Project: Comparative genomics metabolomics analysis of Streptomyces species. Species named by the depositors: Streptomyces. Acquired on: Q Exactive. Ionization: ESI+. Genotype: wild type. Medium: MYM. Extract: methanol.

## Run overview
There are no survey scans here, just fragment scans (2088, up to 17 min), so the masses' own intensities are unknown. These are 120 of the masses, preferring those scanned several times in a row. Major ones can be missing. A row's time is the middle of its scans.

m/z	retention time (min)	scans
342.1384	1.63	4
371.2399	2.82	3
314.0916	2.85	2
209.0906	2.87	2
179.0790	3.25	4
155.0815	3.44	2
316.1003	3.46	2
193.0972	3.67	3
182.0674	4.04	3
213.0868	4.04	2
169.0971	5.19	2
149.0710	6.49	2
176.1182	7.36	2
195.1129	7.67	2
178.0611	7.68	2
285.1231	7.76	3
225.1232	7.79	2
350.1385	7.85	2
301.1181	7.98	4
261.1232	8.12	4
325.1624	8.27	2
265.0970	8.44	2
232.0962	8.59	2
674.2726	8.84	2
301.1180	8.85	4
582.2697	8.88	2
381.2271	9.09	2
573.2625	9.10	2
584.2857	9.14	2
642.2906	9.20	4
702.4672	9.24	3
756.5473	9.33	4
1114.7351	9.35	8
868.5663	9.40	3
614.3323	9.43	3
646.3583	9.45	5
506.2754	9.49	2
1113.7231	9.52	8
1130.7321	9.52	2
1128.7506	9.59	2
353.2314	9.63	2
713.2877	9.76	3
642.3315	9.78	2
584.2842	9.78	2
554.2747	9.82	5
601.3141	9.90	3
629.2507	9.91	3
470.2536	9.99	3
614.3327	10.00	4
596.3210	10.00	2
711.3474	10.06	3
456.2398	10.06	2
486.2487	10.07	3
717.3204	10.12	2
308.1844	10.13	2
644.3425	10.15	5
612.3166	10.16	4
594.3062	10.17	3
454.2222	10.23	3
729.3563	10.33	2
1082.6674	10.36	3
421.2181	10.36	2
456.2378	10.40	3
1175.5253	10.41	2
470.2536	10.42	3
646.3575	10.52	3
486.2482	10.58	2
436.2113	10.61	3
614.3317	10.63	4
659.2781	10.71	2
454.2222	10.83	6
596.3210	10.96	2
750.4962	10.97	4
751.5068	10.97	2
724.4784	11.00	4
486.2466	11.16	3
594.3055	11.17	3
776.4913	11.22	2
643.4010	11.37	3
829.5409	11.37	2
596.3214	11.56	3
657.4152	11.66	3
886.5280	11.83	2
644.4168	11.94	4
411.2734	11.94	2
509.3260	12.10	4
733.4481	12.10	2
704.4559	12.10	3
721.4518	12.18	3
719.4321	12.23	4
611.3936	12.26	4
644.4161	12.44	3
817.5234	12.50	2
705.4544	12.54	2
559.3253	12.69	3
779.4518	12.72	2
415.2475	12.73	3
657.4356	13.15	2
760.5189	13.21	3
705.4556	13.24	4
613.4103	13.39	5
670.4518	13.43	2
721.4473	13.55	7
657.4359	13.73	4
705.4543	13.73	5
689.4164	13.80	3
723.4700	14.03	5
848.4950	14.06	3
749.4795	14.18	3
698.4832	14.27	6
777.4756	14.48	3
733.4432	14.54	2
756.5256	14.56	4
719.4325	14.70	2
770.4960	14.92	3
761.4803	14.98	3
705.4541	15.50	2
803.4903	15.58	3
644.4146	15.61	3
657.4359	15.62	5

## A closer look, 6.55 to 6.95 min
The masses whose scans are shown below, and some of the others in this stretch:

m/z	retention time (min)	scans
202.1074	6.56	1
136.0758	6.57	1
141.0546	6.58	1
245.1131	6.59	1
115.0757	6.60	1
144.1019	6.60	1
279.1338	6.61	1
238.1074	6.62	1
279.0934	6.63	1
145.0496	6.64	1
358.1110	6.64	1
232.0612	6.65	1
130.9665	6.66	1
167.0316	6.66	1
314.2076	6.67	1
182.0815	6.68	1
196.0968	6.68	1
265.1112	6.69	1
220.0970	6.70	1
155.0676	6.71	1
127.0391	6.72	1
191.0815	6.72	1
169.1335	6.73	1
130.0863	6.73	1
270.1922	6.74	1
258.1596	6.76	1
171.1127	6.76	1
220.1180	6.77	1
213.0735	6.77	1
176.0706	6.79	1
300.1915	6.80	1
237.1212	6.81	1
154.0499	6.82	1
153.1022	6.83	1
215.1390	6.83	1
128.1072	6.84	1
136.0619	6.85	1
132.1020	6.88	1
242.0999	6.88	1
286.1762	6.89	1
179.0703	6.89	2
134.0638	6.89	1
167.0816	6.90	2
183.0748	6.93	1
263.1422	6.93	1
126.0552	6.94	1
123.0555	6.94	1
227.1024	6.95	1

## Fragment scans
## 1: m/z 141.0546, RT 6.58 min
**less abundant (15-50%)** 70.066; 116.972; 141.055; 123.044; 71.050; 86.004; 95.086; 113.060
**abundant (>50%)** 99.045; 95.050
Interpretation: Mass differences fit H2O to 123.044, CO to 113.060, C2H2O to 99.045, CH2O2 to 95.050. Fragments with one fitting formula: 123.044 C7H7O2+, 113.060 C6H9O2+, 99.045 C5H7O2+, 95.050 C6H7O+, 71.050 C4H7O+.

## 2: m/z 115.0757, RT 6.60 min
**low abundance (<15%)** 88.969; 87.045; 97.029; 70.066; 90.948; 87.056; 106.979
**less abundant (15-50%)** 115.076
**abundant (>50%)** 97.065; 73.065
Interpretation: Likely formula C6H10O2 ([M+H]+, ion C6H11O2+). (p = 0.98). Class: Lactones.
Structure candidates for C6H10O2 [M+H]+, most likely first:
  5-Hexanolide, CC1CCCC(=O)O1 (0.18)
  3-hexenoic acid, CCC=CCC(=O)O (0.08)
  Hexane-2,5-dione, CC(=O)CCC(C)=O (0.04)
  4-ethyl-4-methyloxetan-2-one, CCC1(C)CC(=O)O1 (0.03)
  Gamma-Caprolactone, CCC1CCC(=O)O1 (0.03)
  not listed (0.64)
Assigned peaks:
  115.076 = C6H11O2+ (precursor)
  97.065 = C6H9O+ loss of H2O
  87.045 = C4H7O2+ loss of C2H4
  73.065 = C4H9O+ loss of C2H2O

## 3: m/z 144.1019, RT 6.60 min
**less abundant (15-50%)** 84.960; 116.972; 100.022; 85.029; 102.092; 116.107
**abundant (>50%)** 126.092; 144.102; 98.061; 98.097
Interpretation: The ion is C7H14NO2+. (p = 1.00).
Assigned peaks:
  144.102 = C7H14NO2+ (precursor)
  126.092 = C7H12NO+ loss of H2O
  116.107 = C6H14NO+ loss of CO
  102.092 = C5H12NO+ loss of C2H2O
  98.097 = C6H12N+ loss of CH2O2
  98.061 = C5H8NO+ loss of C2H6O
  85.029 = C4H5O2+ loss of C3H9N

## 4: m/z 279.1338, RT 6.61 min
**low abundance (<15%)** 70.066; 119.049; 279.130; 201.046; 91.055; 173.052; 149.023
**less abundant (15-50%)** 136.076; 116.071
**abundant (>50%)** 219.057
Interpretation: Tentative composition C14H19N2O4+.

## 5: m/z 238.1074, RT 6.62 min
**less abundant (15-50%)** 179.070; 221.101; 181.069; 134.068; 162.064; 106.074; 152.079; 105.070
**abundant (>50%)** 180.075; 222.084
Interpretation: Tentative composition C12H16NO4+. This ion alone may not settle the call. Much of the strong signal is not assigned to this ion.

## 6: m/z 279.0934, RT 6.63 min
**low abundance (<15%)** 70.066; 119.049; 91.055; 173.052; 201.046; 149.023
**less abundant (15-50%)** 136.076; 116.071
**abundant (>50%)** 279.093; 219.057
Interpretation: Ranked ion formulas (unconfirmed): C14H13F2N2O2+ 0.18. Fragments with one fitting formula: 136.076 C8H10NO+, 70.066 C4H8N+. Commonly read as 136.076 (tyrosine immonium), though other structures fit.

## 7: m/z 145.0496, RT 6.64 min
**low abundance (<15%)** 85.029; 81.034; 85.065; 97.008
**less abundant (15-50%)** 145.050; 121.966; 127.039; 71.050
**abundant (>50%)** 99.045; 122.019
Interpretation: The ion is C6H9O4+. (p = 1.00).
Assigned peaks:
  145.050 = C6H9O4+ (precursor)
  127.039 = C6H7O3+ loss of H2O
  99.045 = C5H7O2+ loss of CH2O2
  85.029 = C4H5O2+ loss of C2H4O2
  81.034 = C5H5O+ loss of CH2O2 + H2O
  71.050 = C4H7O+ loss of C2H2O3

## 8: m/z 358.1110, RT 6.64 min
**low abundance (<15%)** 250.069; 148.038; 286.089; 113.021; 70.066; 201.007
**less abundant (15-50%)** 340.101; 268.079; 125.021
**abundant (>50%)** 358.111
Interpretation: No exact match. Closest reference: N-Acetylmuramic Acid, CC(=O)NC1C(O)OC(CO)C(O)C1OC(C)C(=O)O ([M+Na]+ 316.1003), shifted by +42.0106 (+C2H2O). So [M+Na]+ of C13H21NO9. Treat the relationship as a lead only.
Assigned peaks:
  358.111 = C13H21NNaO9+ (precursor)
  340.101 = C13H19NNaO8+ loss of H2O
  268.079 = C10H15NNaO6+ loss of C3H6O3
  250.069 = C10H13NNaO5+ loss of C3H8O4
  148.038 = C6H7NNaO2+
  125.021 = C4H6NaO3+
  113.021 = C3H6NaO3+

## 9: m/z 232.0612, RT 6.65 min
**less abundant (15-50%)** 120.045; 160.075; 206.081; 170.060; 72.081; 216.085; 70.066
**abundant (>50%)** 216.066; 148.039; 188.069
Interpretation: Tentative composition C7H15NNaO4S+. A better scan would help confirm this.

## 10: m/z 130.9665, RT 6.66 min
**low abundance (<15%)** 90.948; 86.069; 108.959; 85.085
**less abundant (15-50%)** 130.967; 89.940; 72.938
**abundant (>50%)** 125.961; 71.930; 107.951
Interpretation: Reads as inorganic or metal-containing ion. (p = 0.80)

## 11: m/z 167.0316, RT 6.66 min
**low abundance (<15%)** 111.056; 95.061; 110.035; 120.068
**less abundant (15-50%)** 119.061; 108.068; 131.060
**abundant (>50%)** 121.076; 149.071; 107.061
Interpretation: The ion is C6H8NaO4+. This ion alone may not settle the call. Much of the strong signal is not assigned to this ion.

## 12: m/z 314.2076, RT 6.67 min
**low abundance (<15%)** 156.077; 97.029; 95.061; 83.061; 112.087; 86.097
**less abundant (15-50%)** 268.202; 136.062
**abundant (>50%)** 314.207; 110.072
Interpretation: The ion is C15H28N3O4+. (p = 0.99).
Assigned peaks:
  314.207 = C15H28N3O4+ (precursor)
  268.202 = C14H26N3O2+ loss of CH2O2
  156.077 = C6H10N3O2+ loss of C9H18O2
  112.087 = C5H10N3+
  110.072 = C5H8N3+
  97.029 = C5H5O2+
  95.061 = C5H7N2+
  86.097 = C5H12N+
  83.061 = C4H7N2+

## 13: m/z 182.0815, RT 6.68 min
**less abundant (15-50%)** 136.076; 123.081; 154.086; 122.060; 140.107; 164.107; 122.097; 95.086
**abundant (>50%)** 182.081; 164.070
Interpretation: Likely formula C9H11NO3 ([M+H]+, ion C9H12NO3+). (p = 0.85).
Structure candidates for C9H11NO3 [M+H]+, most likely first:
  Tyrosine, NC(Cc1ccc(O)cc1)C(=O)O (0.16)
  CC12CCC(O1)C1C(=O)NC(=O)C12 (0.03)
  not listed (0.81)
Assigned peaks:
  182.081 = C9H12NO3+ (precursor)
  164.070 = C9H10NO2+ loss of H2O
  154.086 = C8H12NO2+ loss of CO
  136.076 = C8H10NO+ loss of CH2O2
  123.081 = C8H11O+ loss of CHNO2
  122.060 = C7H8NO+ loss of C2H4O2
  95.086 = C7H11+ loss of C2HNO3

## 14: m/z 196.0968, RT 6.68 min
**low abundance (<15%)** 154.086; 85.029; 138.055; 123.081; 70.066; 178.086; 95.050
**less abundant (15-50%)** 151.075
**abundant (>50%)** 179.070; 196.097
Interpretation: Likely formula C10H13NO3 ([M+H]+, ion C10H14NO3+). (p = 0.87). Class: Pyrans.
Structure candidates for C10H13NO3 [M+H]+, most likely first:
  Cc1cc(O)c(C2CCCN2)c(=O)o1 (in silico) (0.19)
  not listed (0.81)
Assigned peaks:
  196.097 = C10H14NO3+ (precursor)
  179.070 = C10H11O3+ loss of NH3
  178.086 = C10H12NO2+ loss of H2O
  154.086 = C8H12NO2+ loss of C2H2O
  151.075 = C9H11O2+ loss of CH3NO
  138.055 = C7H8NO2+ loss of C3H6O
  123.081 = C8H11O+ loss of C2H3NO2
  95.050 = C6H7O+ loss of C4H7NO2
  85.029 = C4H5O2+ loss of C6H9NO
  70.066 = C4H8N+ loss of C6H6O3

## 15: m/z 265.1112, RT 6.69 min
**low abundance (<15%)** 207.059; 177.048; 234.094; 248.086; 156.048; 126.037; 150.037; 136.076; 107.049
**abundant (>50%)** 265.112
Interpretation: Ranked ion formulas (unconfirmed): C12H17N4OS+ 0.84. Top candidate: [M+H]+ of C12H16N4OS. Under C12H17N4OS+: fragment formulas: 248.086 C12H14N3OS+, 207.059 C10H11N2OS+, 177.048 C9H9N2S+, 156.048 C7H10NOS+, 150.037 C8H8NS+, 136.076 C8H10NO+, 126.037 C6H8NS+, 107.049 C7H7O+. Mass differences fit NH3 to 248.086.

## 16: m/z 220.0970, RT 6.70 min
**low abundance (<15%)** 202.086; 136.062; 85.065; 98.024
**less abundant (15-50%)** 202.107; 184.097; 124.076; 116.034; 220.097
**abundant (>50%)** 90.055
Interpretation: Tentative composition C12H14NO3+. (p = 0.71).
Assigned peaks:
  220.097 = C12H14NO3+ (precursor)
  202.086 = C12H12NO2+ loss of H2O
  124.076 = C7H10NO+ loss of C5H4O2
  116.034 = C4H6NO3+ loss of C8H8
  98.024 = C4H4NO2+ loss of C8H10O
  90.055 = C3H8NO2+ loss of C9H6O
  85.065 = C5H9O+ loss of C7H5NO2

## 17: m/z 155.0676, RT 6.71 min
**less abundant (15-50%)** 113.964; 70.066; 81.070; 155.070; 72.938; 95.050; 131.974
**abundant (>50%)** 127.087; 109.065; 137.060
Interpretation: No confident match or formula.

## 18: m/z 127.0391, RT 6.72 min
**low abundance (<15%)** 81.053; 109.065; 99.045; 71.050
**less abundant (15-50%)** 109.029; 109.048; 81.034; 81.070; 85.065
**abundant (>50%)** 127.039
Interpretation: The ion is C6H7O3+.

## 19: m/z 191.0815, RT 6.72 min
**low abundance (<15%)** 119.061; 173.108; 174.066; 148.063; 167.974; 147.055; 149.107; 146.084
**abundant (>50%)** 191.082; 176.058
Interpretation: Likely formula C10H10N2O2 ([M+H]+, ion C10H11N2O2+). (p = 0.94).
Assigned peaks:
  191.082 = C10H11N2O2+ (precursor)
  176.058 = C9H8N2O2+•
  119.061 = C7H7N2+ loss of C3H4O2

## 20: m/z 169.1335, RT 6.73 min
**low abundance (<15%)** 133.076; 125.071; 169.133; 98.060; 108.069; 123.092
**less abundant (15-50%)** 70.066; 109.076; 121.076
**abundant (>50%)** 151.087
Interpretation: Tentative composition C9H17N2O+.

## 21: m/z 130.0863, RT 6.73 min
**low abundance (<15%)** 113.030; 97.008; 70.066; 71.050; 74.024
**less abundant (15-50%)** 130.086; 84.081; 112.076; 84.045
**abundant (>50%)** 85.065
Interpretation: Likely formula C6H11NO2 ([M+H]+, ion C6H12NO2+). (p = 0.86).
Assigned peaks:
  130.086 = C6H12NO2+ (precursor)
  112.076 = C6H10NO+ loss of H2O
  85.065 = C5H9O+ loss of CH3NO
  84.081 = C5H10N+ loss of CH2O2
  84.045 = C4H6NO+ loss of C2H6O
  70.066 = C4H8N+ loss of C2H4O2

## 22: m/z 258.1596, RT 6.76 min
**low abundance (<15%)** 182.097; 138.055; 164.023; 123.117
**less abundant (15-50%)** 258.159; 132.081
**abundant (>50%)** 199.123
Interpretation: Ranked ion formulas (unconfirmed): C15H20N3O+ 0.73. Top candidate: [M+H]+ of C15H19N3O. Under C15H20N3O+: fragments: 199.123 C13H15N2+, 182.097 C13H12N+, 132.081 C9H10N+.

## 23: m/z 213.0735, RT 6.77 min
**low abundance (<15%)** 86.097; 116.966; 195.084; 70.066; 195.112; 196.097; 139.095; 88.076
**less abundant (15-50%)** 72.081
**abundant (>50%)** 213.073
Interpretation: Fragments with one fitting formula: 70.066 C4H8N+. Commonly read as 70.066 (proline immonium), though other structures fit.

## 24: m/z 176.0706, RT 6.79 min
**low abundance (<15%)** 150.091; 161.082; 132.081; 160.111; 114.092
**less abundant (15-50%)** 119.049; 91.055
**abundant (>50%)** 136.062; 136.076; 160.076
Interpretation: The ion is C10H10NO2+.

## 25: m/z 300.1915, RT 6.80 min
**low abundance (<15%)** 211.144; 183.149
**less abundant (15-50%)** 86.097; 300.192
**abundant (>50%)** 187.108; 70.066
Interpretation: Likely formula C14H25N3O4 ([M+H]+, ion C14H26N3O4+). (p = 1.00). Class: Carboxylic acids and derivatives.
Structure candidates for C14H25N3O4 [M+H]+, most likely first:
  Ile-Pro-Ala, CCC(C)C(N)C(=O)N1CCCC1C(=O)NC(C)C(=O)O (0.16)
  Leu-Pro-Ala, CC(C)CC(N)C(=O)N1CCCC1C(=O)NC(C)C(=O)O (0.11)
  not listed (0.73)
Assigned peaks:
  300.192 = C14H26N3O4+ (precursor)
  211.144 = C11H19N2O2+ loss of C3H7NO2
  187.108 = C8H15N2O3+ loss of C6H11NO
  183.149 = C10H19N2O+ loss of C4H7NO3
  86.097 = C5H12N+
  70.066 = C4H8N+

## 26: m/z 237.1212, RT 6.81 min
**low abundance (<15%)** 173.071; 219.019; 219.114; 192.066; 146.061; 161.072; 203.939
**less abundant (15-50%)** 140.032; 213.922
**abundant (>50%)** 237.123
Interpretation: Unknown.

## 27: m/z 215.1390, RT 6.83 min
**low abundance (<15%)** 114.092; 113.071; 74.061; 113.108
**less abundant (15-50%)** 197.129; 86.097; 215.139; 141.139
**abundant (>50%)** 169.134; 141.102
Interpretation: Likely formula C10H18N2O3 ([M+H]+, ion C10H19N2O3+). (p = 0.97).
Structure candidates for C10H18N2O3 [M+H]+, most likely first:
  CC(C)CC1NC(=O)C(C(C)O)NC1=O (0.23)
  3-butan-2-yl-6-(1-hydroxyethyl)piperazine-2,5-dione, CCC(C)C1NC(=O)C(C(C)O)NC1=O (in silico) (0.10)
  CC(C)CC1NC(C(C)C(=O)O)NC1=O (0.03)
  not listed (0.64)
Assigned peaks:
  215.139 = C10H19N2O3+ (precursor)
  197.129 = C10H17N2O2+ loss of H2O
  169.134 = C9H17N2O+ loss of CH2O2
  141.139 = C8H17N2+ loss of C2H2O3
  141.102 = C7H13N2O+ loss of C3H6O2
  114.092 = C6H12NO+ loss of C4H7NO2
  113.108 = C6H13N2+ loss of C4H6O3
  113.071 = C5H9N2O+ loss of C5H10O2
  86.097 = C5H12N+ loss of C5H7NO3
  74.061 = C3H8NO+ loss of C7H11NO2

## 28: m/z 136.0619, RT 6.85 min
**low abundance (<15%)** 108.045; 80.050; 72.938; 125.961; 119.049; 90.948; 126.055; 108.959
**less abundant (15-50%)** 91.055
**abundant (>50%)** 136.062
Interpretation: Tentative composition C5H6N5+.

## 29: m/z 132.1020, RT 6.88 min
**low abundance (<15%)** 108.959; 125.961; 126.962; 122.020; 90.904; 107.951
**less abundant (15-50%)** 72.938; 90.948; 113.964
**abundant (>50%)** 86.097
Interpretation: [M+H]+ of C6H13NO2; a weak lead is Leucine, CC(C)CC(N)C(=O)O or something close to it. (p = 0.68). Class: Carboxylic acids and derivatives.
Assigned peaks:
  86.097 = C5H12N+ loss of CH2O2

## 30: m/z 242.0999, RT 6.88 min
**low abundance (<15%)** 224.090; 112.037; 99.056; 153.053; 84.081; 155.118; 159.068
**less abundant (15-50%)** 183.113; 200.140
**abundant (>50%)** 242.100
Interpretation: The ion is C9H17NNaO5+.

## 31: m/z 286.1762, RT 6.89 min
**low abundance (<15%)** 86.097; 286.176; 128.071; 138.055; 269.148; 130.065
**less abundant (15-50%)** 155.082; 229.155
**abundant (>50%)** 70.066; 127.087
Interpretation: Likely formula C13H23N3O4 ([M+H]+, ion C13H24N3O4+). (p = 0.98).
Structure candidates for C13H23N3O4 [M+H]+, most likely first:
  Gly-Pro-Ile, CCC(C)C(NC(=O)C1CCCN1C(=O)CN)C(=O)O (0.16)
  Gly-Pro-Leu, CC(C)CC(NC(=O)C1CCCN1C(=O)CN)C(=O)O (0.10)
  not listed (0.74)
Assigned peaks:
  286.176 = C13H24N3O4+ (precursor)
  229.155 = C11H21N2O3+ loss of C2H3NO
  155.082 = C7H11N2O2+ loss of C6H13NO2
  127.087 = C6H11N2O+ loss of C7H13NO3
  86.097 = C5H12N+
  70.066 = C4H8N+

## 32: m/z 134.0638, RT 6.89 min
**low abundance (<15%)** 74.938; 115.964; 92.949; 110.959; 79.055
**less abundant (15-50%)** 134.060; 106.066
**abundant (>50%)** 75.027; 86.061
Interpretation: Mass differences fit CH4S to 86.061. Fragments with one fitting formula: 86.061 C4H8NO+.

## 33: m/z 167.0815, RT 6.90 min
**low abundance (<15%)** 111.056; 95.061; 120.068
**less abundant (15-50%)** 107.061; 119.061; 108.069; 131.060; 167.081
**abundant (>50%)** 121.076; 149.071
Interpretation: Likely formula C8H10N2O2 ([M+H]+, ion C8H11N2O2+). (p = 0.71).
Structure candidates, most likely first:
  5,7,8,9-tetrahydrooxepino[3,4-b]pyrazin-8-ol, OC1COCc2nccnc2C1 as [M+H]+ (0.30)
  [(7S)-7,8-dihydro-5H-pyrano[3,4-b]pyrazin-7-yl]methanol, OCC1Cc2nccnc2CO1 as [M+H]+ (0.16)
  3-[3-(hydroxymethyl)pyrazin-2-yl]propane-1,2-diol, OCc1nccnc1CC(O)CO as [M+H-H2O]+ (0.03)
  not listed (0.51)
Assigned peaks:
  167.081 = C8H11N2O2+ (precursor)
  149.071 = C8H9N2O+ loss of H2O
  131.060 = C8H7N2+ loss of 2 H2O
  121.076 = C7H9N2+ loss of CH2O2
  119.061 = C7H7N2+ loss of CH4O2
  111.056 = C5H7N2O+ loss of C3H4O
  108.069 = C6H8N2+•
  107.061 = C6H7N2+ loss of C2H4O2
  95.061 = C5H7N2+ loss of C3H4O2

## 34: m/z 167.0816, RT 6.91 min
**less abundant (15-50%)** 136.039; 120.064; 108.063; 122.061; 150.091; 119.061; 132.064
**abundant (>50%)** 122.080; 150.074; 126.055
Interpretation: Tentative composition C8H11N2O2+. Much of the strong signal is not assigned to this ion.

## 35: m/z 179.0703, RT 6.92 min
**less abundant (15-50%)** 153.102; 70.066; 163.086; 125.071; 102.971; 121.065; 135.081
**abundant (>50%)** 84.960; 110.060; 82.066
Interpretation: Mass differences fit CO2 to 135.081. Fragments with one fitting formula: 135.081 C9H11O+, 125.071 C6H9N2O+, 121.065 C8H9O+, 110.060 C6H8NO+, 70.066 C4H8N+. Commonly read as 70.066 (proline immonium), though other structures fit.

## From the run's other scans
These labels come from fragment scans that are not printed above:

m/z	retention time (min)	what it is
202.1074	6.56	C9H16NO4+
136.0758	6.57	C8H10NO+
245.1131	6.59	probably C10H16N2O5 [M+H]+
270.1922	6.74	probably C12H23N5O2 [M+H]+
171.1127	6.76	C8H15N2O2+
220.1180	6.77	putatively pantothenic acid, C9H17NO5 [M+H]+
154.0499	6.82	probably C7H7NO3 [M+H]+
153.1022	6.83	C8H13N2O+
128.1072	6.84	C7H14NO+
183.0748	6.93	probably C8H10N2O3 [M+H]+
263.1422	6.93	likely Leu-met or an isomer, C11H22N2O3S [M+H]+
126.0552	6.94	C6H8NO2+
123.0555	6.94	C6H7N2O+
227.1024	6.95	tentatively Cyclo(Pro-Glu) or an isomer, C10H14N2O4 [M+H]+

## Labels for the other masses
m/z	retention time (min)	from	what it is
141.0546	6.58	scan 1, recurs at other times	not assigned (perhaps background, or a peak's tail)
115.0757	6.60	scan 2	probably C6H10O2 [M+H]+
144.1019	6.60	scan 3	C7H14NO2+
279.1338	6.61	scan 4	tentatively C14H19N2O4+
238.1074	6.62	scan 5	tentatively C12H16NO4+ (the spectrum may be mixed)
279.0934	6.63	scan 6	not assigned
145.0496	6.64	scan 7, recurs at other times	C6H9O4+ (perhaps background, or a peak's tail)
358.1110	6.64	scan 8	probably C13H21NO9 [M+Na]+
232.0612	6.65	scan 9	tentatively C7H15NNaO4S+
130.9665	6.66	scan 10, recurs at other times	probably an inorganic or metal-containing ion (perhaps background, or a peak's tail)
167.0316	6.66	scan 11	probably C6H8NaO4+ (the spectrum may be mixed)
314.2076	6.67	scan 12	C15H28N3O4+
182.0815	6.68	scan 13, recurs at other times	probably C9H11NO3 [M+H]+ (perhaps background, or a peak's tail)
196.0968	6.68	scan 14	probably C10H13NO3 [M+H]+
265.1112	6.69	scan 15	not assigned
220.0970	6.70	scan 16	tentatively C12H14NO3+
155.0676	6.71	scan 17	not assigned
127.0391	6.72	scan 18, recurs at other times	probably C6H7O3+ (perhaps background, or a peak's tail)
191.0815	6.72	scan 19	probably C10H10N2O2 [M+H]+
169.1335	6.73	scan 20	tentatively C9H17N2O+
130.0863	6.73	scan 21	probably C6H11NO2 [M+H]+
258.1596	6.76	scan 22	not assigned
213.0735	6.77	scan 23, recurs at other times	not assigned (perhaps background, or a peak's tail)
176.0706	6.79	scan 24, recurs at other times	probably C10H10NO2+ (perhaps background, or a peak's tail)
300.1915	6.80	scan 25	probably C14H25N3O4 [M+H]+
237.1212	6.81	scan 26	not assigned
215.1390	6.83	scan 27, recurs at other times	probably C10H18N2O3 [M+H]+ (perhaps background, or a peak's tail)
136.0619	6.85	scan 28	tentatively C5H6N5+
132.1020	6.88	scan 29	tentatively Leucine or an isomer, C6H13NO2 [M+H]+
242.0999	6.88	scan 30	probably C9H17NNaO5+
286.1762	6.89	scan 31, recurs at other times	probably C13H23N3O4 [M+H]+ (perhaps background, or a peak's tail)
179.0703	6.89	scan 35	not assigned
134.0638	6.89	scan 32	not assigned
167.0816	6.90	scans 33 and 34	probably C8H10N2O2 [M+H]+